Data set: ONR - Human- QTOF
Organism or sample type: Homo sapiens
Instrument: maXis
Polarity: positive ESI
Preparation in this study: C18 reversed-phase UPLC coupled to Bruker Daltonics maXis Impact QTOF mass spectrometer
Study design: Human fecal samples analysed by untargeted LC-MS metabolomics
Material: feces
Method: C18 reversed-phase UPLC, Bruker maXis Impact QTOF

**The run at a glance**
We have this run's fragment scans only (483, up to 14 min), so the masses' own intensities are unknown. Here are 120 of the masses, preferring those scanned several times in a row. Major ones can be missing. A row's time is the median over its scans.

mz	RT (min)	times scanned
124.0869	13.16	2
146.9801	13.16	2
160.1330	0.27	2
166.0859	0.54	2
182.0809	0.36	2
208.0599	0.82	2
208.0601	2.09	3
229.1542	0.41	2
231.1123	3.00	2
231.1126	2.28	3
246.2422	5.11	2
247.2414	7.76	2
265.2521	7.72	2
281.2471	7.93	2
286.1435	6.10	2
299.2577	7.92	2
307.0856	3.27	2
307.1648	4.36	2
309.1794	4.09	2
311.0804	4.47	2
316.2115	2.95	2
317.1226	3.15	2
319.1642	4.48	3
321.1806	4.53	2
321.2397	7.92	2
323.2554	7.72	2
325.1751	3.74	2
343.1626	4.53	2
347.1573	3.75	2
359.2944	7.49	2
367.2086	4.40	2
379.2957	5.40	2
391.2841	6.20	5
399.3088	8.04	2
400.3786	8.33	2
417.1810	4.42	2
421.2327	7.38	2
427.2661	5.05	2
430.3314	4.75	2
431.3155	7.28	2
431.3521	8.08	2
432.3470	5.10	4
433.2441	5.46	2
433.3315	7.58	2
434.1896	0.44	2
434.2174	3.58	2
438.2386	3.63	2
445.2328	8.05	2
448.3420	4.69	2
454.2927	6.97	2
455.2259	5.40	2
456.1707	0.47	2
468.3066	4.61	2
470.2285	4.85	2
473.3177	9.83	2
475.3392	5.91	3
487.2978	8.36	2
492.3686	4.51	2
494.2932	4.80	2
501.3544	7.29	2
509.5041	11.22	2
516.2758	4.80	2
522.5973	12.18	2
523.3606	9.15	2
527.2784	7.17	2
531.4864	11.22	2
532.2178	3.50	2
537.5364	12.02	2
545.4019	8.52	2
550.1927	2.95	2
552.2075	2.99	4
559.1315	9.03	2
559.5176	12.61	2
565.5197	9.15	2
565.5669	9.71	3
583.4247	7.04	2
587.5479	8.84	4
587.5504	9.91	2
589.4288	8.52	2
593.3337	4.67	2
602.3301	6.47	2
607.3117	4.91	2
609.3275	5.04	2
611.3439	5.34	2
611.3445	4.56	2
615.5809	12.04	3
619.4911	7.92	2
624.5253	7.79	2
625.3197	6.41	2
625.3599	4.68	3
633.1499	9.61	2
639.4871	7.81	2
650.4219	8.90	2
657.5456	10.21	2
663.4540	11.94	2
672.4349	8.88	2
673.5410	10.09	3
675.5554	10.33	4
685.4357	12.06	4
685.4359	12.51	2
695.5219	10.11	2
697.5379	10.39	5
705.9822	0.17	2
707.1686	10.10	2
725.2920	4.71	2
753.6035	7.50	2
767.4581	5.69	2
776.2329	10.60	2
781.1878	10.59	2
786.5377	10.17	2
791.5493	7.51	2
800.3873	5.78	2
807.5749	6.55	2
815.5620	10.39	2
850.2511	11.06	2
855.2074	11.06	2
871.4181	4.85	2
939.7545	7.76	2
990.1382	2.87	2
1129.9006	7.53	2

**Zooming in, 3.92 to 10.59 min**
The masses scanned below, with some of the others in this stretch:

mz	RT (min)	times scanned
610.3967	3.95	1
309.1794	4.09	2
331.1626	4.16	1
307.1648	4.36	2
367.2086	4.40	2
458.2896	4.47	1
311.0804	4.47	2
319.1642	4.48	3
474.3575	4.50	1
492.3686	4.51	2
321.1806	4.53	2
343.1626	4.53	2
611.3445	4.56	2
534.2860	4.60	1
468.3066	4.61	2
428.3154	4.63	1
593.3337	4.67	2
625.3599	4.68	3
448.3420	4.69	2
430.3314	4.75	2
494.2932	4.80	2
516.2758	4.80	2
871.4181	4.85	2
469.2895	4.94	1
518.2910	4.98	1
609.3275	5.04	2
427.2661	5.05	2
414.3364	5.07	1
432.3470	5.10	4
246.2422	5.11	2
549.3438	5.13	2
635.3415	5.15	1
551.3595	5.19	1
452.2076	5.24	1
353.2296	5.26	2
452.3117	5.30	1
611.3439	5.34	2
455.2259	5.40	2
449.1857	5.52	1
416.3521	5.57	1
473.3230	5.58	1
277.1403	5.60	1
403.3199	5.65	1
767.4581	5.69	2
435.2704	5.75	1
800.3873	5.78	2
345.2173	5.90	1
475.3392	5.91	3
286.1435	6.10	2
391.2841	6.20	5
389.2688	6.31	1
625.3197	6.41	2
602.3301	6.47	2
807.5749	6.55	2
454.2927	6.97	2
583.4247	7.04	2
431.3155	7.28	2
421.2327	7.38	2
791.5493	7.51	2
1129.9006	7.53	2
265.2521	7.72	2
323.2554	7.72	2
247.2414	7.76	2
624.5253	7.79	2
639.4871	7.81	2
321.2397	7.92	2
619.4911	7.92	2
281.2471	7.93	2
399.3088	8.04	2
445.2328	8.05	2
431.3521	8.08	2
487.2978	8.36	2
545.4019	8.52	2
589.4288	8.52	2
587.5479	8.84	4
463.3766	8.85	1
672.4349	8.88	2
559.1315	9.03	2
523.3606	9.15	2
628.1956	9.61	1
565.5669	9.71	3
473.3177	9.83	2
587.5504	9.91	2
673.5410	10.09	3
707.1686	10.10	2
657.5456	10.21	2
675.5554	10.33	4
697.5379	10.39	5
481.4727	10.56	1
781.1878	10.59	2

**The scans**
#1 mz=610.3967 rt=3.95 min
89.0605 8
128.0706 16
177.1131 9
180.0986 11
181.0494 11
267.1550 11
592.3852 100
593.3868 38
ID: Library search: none. No confident formula. Losses from the precursor: H2O to 592.3852. Fragments with one fitting formula: 128.0706 C6H10NO2+.

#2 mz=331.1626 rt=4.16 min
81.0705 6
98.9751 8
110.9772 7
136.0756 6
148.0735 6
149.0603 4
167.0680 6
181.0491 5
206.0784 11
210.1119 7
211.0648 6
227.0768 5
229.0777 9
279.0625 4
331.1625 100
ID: Ion formula probably C16H24N2NaO4+.
Peaks:
  331.1625 precursor
  210.1119 C11H16NO3+
  206.0784 C9H13NNaO3+
  181.0491 C9H9O4+
  167.0680 C7H12NaO3+
  149.0603 C9H9O2+
  148.0735 C7H11NNaO+
  136.0756 C8H10NO+
  81.0705 C6H9+

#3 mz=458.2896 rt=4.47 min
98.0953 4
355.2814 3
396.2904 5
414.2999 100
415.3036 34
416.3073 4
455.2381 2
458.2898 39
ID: Ion formula probably C27H40NO5+.
Peaks:
  458.2898 precursor
  414.2999 C26H40NO3+
  396.2904 C26H38NO2+

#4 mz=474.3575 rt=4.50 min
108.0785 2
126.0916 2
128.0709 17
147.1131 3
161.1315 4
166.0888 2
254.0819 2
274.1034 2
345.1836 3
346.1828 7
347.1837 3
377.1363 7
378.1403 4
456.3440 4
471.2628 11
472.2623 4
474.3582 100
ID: Ion formula probably C29H48NO4+.

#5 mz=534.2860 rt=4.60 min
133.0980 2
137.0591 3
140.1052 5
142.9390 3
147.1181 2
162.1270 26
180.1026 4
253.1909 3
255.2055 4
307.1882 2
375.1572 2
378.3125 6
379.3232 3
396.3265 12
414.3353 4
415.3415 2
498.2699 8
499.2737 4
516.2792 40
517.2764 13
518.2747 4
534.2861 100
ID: The ion is C27H45NNaO6S+. Another ion of the same compound would help confirm this.

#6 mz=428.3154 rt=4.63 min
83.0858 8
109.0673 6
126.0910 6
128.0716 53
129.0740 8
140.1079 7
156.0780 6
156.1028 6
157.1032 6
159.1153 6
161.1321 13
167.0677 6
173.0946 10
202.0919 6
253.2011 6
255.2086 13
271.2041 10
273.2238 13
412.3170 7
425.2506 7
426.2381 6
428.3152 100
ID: Ion formula probably C27H42NO3+.

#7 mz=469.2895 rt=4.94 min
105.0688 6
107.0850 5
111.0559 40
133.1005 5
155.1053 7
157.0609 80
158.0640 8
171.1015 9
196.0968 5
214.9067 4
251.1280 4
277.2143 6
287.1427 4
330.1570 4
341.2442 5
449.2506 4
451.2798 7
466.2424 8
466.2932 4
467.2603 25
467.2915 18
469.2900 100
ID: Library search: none. No confident formula. Fragments with one fitting formula: 171.1015 C9H15O3+, 157.0609 C6H9N2O3+, 133.1005 C10H13+, 107.0850 C8H11+.

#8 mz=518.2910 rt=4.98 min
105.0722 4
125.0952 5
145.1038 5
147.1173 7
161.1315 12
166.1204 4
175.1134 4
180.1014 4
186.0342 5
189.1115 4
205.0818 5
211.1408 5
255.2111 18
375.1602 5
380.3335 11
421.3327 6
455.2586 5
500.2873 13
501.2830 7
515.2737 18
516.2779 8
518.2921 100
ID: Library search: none. No confident formula. Fragments with one fitting formula: 147.1173 C11H15+.

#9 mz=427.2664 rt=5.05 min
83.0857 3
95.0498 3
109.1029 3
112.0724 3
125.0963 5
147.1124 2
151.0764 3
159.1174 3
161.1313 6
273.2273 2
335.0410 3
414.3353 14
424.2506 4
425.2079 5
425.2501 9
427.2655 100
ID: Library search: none. No confident formula. Fragments with one fitting formula: 147.1124 C6H15N2O2+, 125.0963 C8H13O+, 83.0857 C6H11+.

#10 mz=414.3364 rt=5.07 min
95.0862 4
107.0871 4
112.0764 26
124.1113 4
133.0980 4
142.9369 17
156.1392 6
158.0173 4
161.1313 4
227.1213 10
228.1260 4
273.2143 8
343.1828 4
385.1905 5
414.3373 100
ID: Likely formula C27H43NO2 ([M+H]+, ion C27H44NO2+).

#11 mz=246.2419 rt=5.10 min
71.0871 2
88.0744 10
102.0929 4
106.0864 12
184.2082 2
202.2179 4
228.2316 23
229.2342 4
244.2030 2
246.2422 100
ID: The ion is C14H32NO2+. This scan alone may not settle the call.
Possible structures (probability):
  27% Myristic acid, CCCCCCCCCCCCCC(=O)O as [M+NH4]+
  22% 2-[decyl(2-hydroxyethyl)amino]ethanol, CCCCCCCCCCN(CCO)CCO as [M+H]+
  51% none of these
Peaks:
  246.2422 precursor
  228.2316 C14H30NO+
  106.0864 C4H12NO2+

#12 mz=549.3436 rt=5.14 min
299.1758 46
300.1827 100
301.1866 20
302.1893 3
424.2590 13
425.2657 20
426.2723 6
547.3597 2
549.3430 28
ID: Likely formula C32H44N4O4 ([M+H]+, ion C32H45N4O4+). Likely class: Tetrapyrroles and derivatives. This scan alone may not settle the call.
Peaks:
  549.3430 precursor
  425.2657 C25H35N3O3+•
  424.2590 C25H34N3O3+
  300.1827 C18H24N2O2+•
  299.1758 C18H23N2O2+

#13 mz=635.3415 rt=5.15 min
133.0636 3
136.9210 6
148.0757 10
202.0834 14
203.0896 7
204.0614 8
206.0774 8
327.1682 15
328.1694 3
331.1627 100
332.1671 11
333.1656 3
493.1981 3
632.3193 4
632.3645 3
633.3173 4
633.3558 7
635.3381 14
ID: Ion formula probably C33H48N4NaO7+. Another ion of the same compound would help confirm this.
Peaks:
  635.3381 precursor
  331.1627 C16H24N2NaO4+
  327.1682 C17H24N2NaO3+
  206.0774 C6H12N3O5+
  204.0614 C6H10N3O5+
  202.0834 C10H13NNaO2+
  148.0757 C9H10NO+

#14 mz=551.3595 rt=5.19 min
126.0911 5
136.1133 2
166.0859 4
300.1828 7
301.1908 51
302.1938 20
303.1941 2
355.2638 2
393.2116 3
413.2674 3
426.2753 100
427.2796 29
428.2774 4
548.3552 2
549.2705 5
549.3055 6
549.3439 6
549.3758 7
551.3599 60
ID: Ion formula probably C32H47N4O4+.
Peaks:
  551.3599 precursor
  426.2753 C25H36N3O3+
  301.1908 C18H25N2O2+
  126.0911 C7H12NO+

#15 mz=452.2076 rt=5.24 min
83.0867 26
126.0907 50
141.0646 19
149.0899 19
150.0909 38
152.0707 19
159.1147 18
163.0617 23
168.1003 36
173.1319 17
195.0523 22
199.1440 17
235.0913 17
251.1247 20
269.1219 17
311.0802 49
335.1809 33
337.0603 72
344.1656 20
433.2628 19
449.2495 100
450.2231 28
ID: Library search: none. No confident formula. Fragments with one fitting formula: 173.1319 C13H17+, 152.0707 C8H10NO2+, 150.0909 C9H12NO+.

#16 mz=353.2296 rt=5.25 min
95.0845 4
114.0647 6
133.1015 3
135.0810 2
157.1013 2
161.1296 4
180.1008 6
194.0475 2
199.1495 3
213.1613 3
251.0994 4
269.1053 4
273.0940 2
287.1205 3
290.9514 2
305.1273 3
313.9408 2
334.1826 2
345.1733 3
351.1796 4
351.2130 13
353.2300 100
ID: The ion is C18H34NaO5+. This scan alone may not settle the call.

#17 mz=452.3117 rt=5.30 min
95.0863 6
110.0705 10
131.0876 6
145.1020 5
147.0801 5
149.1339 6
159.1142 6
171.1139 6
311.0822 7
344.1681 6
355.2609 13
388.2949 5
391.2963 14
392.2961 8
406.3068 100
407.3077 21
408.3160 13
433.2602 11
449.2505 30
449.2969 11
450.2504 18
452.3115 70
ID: Likely formula C24H41N3O5 ([M+H]+, ion C24H42N3O5+). This scan alone may not settle the call.
Possible structures for C24H41N3O5 [M+H]+ (probability):
  13% O=C(O)CCCCCCCCCCCCCCCCC(=O)NC(Cc1cnc[nH]1)C(=O)O (in silico)
  87% none of these
Peaks:
  452.3115 precursor
  406.3068 C23H40N3O3+
  391.2963 C23H39N2O3+
  388.2949 C23H38N3O2+
  355.2609 C22H33N3O+•
  147.0801 C10H11O+
  145.1020 C11H13+
  110.0705 C5H8N3+
  95.0863 C7H11+

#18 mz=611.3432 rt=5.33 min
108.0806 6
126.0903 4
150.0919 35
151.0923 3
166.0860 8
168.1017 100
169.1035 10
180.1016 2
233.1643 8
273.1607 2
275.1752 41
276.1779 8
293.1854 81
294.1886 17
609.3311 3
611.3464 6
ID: Likely formula C33H46N4O7 ([M+H]+, ion C33H47N4O7+). Likely class: Tetrapyrroles and derivatives.
Peaks:
  611.3464 precursor
  293.1854 C16H25N2O3+
  275.1752 C16H23N2O2+
  233.1643 C14H21N2O+
  168.1017 C9H14NO2+
  166.0860 C9H12NO2+
  150.0919 C9H12NO+
  126.0903 C7H12NO+
  108.0806 C7H10N+

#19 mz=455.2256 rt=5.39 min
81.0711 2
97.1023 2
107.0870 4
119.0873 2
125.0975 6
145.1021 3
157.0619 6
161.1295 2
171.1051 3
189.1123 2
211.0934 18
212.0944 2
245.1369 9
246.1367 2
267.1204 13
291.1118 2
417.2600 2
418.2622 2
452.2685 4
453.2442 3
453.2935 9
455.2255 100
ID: Ion formula probably C21H36NaO9+. This scan alone may not settle the call.

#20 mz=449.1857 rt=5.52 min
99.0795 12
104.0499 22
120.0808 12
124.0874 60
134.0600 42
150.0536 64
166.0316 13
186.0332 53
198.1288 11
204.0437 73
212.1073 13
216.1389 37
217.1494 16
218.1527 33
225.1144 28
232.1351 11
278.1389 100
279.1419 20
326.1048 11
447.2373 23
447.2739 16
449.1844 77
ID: Likely formula C21H28N4O5S ([M+H]+, ion C21H29N4O5S+). This scan alone may not settle the call.
Peaks:
  449.1844 precursor
  326.1048 C15H20NO5S+
  278.1389 C15H20NO4+
  218.1527 C12H18N4+•
  216.1389 C14H18NO+
  212.1073 C14H14NO+
  166.0316 C8H8NOS+
  150.0536 C6H6N4O+•
  134.0600 C8H8NO+
  124.0874 C6H10N3+
  120.0808 C8H10N+
  104.0499 C7H6N+
  99.0795 C6H11O+

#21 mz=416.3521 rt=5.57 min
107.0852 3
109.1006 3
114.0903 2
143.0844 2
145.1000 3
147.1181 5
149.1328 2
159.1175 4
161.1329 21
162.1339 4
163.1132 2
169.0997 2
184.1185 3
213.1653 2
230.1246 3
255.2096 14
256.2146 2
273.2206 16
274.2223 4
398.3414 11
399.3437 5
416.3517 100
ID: [M+H]+ of C27H45NO2; a weak lead is Tomatidine, CC1CCC2(NC1)OC1CC3C4CCC5CC(O)CCC5(C)C4CCC3(C)C1C2C or something close to it. Likely class: Steroids and steroid derivatives. This scan alone may not settle the call.
Possible structures for C27H45NO2 [M+H]+ (probability):
  30% Tomatidine, CC1CCC2(NC1)OC1CC3C4CCC5CC(O)CCC5(C)C4CCC3(C)C1C2C
  7% Teinemine, CC1CCC(C(C)C2C(O)CC3C4CC=C5CC(O)CCC5(C)C4CCC32C)NC1
  3% C=C(CN)CCC1OC2CC3C4CCC5CC(O)CCC5(C)C4CCC3(C)C2C1C
  60% none of these
Peaks:
  416.3517 precursor
  398.3414 C27H44NO+
  273.2206 C19H29O+
  255.2096 C19H27+
  161.1329 C12H17+
  159.1175 C12H15+
  149.1328 C11H17+
  143.0844 C11H11+
  114.0903 C6H12NO+
  109.1006 C8H13+
  107.0852 C8H11+

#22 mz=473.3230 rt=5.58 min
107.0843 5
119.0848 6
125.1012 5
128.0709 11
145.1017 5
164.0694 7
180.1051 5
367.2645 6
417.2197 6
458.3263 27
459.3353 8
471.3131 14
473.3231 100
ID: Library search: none. No confident formula. Fragments with one fitting formula: 128.0709 C6H10NO2+, 119.0848 C9H11+.

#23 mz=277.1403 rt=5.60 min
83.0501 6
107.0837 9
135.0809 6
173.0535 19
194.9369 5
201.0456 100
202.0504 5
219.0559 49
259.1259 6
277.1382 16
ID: The ion is C14H22NaO4+. Another ion of the same compound would help confirm this. Much of the strong signal is not assigned to this ion.

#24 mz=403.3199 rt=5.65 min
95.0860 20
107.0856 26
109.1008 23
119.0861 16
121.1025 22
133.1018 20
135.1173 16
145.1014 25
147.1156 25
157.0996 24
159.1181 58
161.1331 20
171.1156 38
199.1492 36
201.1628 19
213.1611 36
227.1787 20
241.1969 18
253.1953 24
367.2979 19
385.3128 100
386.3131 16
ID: Likely formula C26H42O3 ([M+H]+, ion C26H43O3+).

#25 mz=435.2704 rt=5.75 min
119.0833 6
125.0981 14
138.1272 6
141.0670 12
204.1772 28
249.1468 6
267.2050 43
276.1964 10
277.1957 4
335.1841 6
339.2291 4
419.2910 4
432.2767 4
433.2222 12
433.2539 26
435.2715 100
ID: Ion formula probably C23H40NaO6+. This scan alone may not settle the call.

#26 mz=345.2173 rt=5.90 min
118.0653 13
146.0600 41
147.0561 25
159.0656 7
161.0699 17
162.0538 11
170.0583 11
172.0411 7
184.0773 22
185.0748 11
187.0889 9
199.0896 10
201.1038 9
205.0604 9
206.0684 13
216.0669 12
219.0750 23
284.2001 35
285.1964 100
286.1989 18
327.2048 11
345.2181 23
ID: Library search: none. Candidate ion formulas, none certain: C20H29N2O3+, score 0.60. Top candidate: [M+H]+ of C20H28N2O3. Assuming C20H29N2O3+: assigned product ions: 285.1964 C18H25N2O+, 284.2001 C19H26NO+, 205.0604 C10H9N2O3+, 162.0538 C9H8NO2+, 161.0699 C9H9N2O+, 147.0561 C8H7N2O+, 146.0600 C9H8NO+, 118.0653 C8H8N+. Losses from the precursor: C2H4O2 to 285.1964.

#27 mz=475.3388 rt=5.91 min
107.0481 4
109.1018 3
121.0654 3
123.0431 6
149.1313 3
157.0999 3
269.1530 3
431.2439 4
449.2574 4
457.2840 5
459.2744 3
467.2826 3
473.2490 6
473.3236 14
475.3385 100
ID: Ion formula probably C27H48NaO5+. Another ion of the same compound would help confirm this.

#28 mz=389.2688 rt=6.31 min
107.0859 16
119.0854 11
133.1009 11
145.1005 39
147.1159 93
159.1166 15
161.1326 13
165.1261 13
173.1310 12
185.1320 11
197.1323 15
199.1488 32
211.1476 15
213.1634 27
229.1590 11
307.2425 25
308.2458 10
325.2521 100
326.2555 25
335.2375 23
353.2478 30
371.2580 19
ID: Tentatively 3,12-Diketocholanic acid, CC(CCC(=O)O)C1CCC2C3CCC4CC(=O)CCC4(C)C3CC(=O)C12C (C24H36O4, [M+H]+).
Possible structures for C24H36O4 [M+H]+ (probability):
  69% 3,12-Diketocholanic acid, CC(CCC(=O)O)C1CCC2C3CCC4CC(=O)CCC4(C)C3CC(=O)C12C
  3% 7,12-Dioxo-5beta-cholan-24-oic acid, CC(CCC(=O)O)C1CCC2C3C(=O)CC4CCCCC4(C)C3CC(=O)C12C
  28% none of these
Peaks:
  371.2580 C24H35O3+
  353.2478 C24H33O2+
  335.2375 C24H31O+
  325.2521 C23H33O+
  307.2425 C23H31+
  229.1590 C16H21O+
  213.1634 C16H21+
  211.1476 C16H19+
  199.1488 C15H19+
  197.1323 C15H17+
  185.1320 C14H17+
  161.1326 C12H17+
  159.1166 C12H15+
  147.1159 C11H15+
  145.1005 C11H13+
  133.1009 C10H13+
  119.0854 C9H11+
  107.0859 C8H11+

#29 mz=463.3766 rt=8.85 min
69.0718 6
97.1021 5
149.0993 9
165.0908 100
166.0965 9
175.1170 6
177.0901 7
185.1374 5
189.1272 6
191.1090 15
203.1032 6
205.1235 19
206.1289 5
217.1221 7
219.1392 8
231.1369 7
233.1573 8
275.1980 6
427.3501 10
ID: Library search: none. Candidate ion formulas, none certain: C29H51O4+, score 0.29.

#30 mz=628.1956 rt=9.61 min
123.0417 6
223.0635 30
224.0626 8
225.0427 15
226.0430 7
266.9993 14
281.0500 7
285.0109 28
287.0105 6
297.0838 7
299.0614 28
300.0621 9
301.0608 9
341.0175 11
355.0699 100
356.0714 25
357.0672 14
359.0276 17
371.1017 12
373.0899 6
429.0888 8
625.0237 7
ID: Likely siloxane background ion.

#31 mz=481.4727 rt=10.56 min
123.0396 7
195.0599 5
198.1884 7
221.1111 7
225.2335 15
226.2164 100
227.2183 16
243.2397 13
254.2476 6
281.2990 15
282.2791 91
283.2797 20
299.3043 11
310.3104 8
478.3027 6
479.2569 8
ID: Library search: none. Candidate ion formulas, none certain: C30H61N2O2+, score 0.38.

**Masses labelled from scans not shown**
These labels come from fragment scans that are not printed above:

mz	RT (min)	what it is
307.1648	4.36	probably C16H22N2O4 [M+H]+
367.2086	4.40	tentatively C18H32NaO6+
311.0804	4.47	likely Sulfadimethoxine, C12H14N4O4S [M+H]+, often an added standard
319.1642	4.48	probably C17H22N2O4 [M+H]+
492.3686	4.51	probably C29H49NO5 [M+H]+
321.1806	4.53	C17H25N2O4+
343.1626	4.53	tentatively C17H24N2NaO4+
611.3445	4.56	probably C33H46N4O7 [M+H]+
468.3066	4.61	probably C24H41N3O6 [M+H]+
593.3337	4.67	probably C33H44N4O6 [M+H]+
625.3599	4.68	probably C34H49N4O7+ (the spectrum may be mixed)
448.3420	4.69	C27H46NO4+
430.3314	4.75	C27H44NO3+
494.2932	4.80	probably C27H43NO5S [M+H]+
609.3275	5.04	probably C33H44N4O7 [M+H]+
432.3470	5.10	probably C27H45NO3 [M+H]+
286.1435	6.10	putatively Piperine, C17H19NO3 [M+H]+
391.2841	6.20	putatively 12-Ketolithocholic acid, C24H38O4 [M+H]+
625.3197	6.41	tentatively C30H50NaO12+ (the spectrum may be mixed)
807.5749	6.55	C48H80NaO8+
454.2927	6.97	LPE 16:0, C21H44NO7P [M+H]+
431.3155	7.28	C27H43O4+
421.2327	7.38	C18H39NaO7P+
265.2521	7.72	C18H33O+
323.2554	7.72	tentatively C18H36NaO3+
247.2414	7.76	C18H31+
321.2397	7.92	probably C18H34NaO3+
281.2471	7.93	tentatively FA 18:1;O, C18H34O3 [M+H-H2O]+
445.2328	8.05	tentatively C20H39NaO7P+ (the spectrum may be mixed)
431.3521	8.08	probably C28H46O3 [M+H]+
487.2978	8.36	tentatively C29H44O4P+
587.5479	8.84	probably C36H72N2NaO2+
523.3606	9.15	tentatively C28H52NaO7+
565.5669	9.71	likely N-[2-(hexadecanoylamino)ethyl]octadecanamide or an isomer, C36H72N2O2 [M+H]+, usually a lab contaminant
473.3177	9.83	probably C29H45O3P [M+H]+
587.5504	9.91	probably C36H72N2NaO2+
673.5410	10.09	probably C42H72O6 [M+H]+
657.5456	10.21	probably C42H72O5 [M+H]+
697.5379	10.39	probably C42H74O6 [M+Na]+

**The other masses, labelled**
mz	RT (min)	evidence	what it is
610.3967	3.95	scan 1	unknown
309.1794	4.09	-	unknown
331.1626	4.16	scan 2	tentatively C16H24N2NaO4+
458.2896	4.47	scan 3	tentatively C27H40NO5+
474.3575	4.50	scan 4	tentatively C29H48NO4+
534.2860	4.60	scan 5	probably C27H45NNaO6S+
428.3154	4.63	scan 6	tentatively C27H42NO3+
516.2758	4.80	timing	probably [M+Na]+ of the molecule that gives 494.2932 (C27H43NO5S)
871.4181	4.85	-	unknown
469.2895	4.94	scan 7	unknown
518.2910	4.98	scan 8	unknown
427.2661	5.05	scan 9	unknown
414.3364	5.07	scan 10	probably C27H43NO2 [M+H]+
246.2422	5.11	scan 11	probably C14H32NO2+
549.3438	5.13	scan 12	probably C32H44N4O4 [M+H]+
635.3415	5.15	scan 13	tentatively C33H48N4NaO7+
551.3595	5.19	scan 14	tentatively C32H47N4O4+
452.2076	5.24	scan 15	unknown
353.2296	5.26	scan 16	probably C18H34NaO5+
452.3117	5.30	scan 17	probably C24H41N3O5 [M+H]+
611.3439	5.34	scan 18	probably C33H46N4O7 [M+H]+
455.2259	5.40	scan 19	tentatively C21H36NaO9+
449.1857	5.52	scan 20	probably C21H28N4O5S [M+H]+
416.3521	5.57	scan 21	tentatively Tomatidine or an isomer, C27H45NO2 [M+H]+
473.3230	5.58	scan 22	unknown
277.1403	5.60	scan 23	probably C14H22NaO4+ (the spectrum may be mixed)
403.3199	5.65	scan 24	probably C26H42O3 [M+H]+
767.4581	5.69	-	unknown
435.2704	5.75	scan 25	tentatively C23H40NaO6+
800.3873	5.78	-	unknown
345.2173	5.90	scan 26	unknown
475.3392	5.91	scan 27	tentatively C27H48NaO5+
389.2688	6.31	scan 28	tentatively 3,12-Diketocholanic acid, C24H36O4 [M+H]+
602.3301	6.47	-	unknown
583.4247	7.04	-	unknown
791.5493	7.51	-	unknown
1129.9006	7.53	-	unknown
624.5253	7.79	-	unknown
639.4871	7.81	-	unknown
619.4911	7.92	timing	probably [2M+Na]+ of the molecule that gives 281.2471 (tentatively FA 18:1;O)
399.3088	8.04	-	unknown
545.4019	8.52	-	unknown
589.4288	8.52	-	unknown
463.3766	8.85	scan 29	unknown
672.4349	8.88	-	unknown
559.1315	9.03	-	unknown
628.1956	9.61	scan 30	probably a siloxane background ion
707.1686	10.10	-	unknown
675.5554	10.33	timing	probably [M+H]+ of the molecule that gives 697.5379 (C42H74O6)
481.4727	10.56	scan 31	unknown
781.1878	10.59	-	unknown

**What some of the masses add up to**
- At 4.80 min, 2 masses probably come from one molecule, C27H43NO5S: 494.2932 [M+H]+ and 516.2758 [M+Na]+.
- At 7.93 min, 2 masses probably come from one molecule, tentatively FA 18:1;O (C18H34O3): 281.2471 [M+H-H2O]+ and 619.4911 [2M+Na]+.
- At 10.39 min, 2 masses probably come from one molecule, C42H74O6: 697.5379 [M+Na]+ and 675.5554 [M+H]+.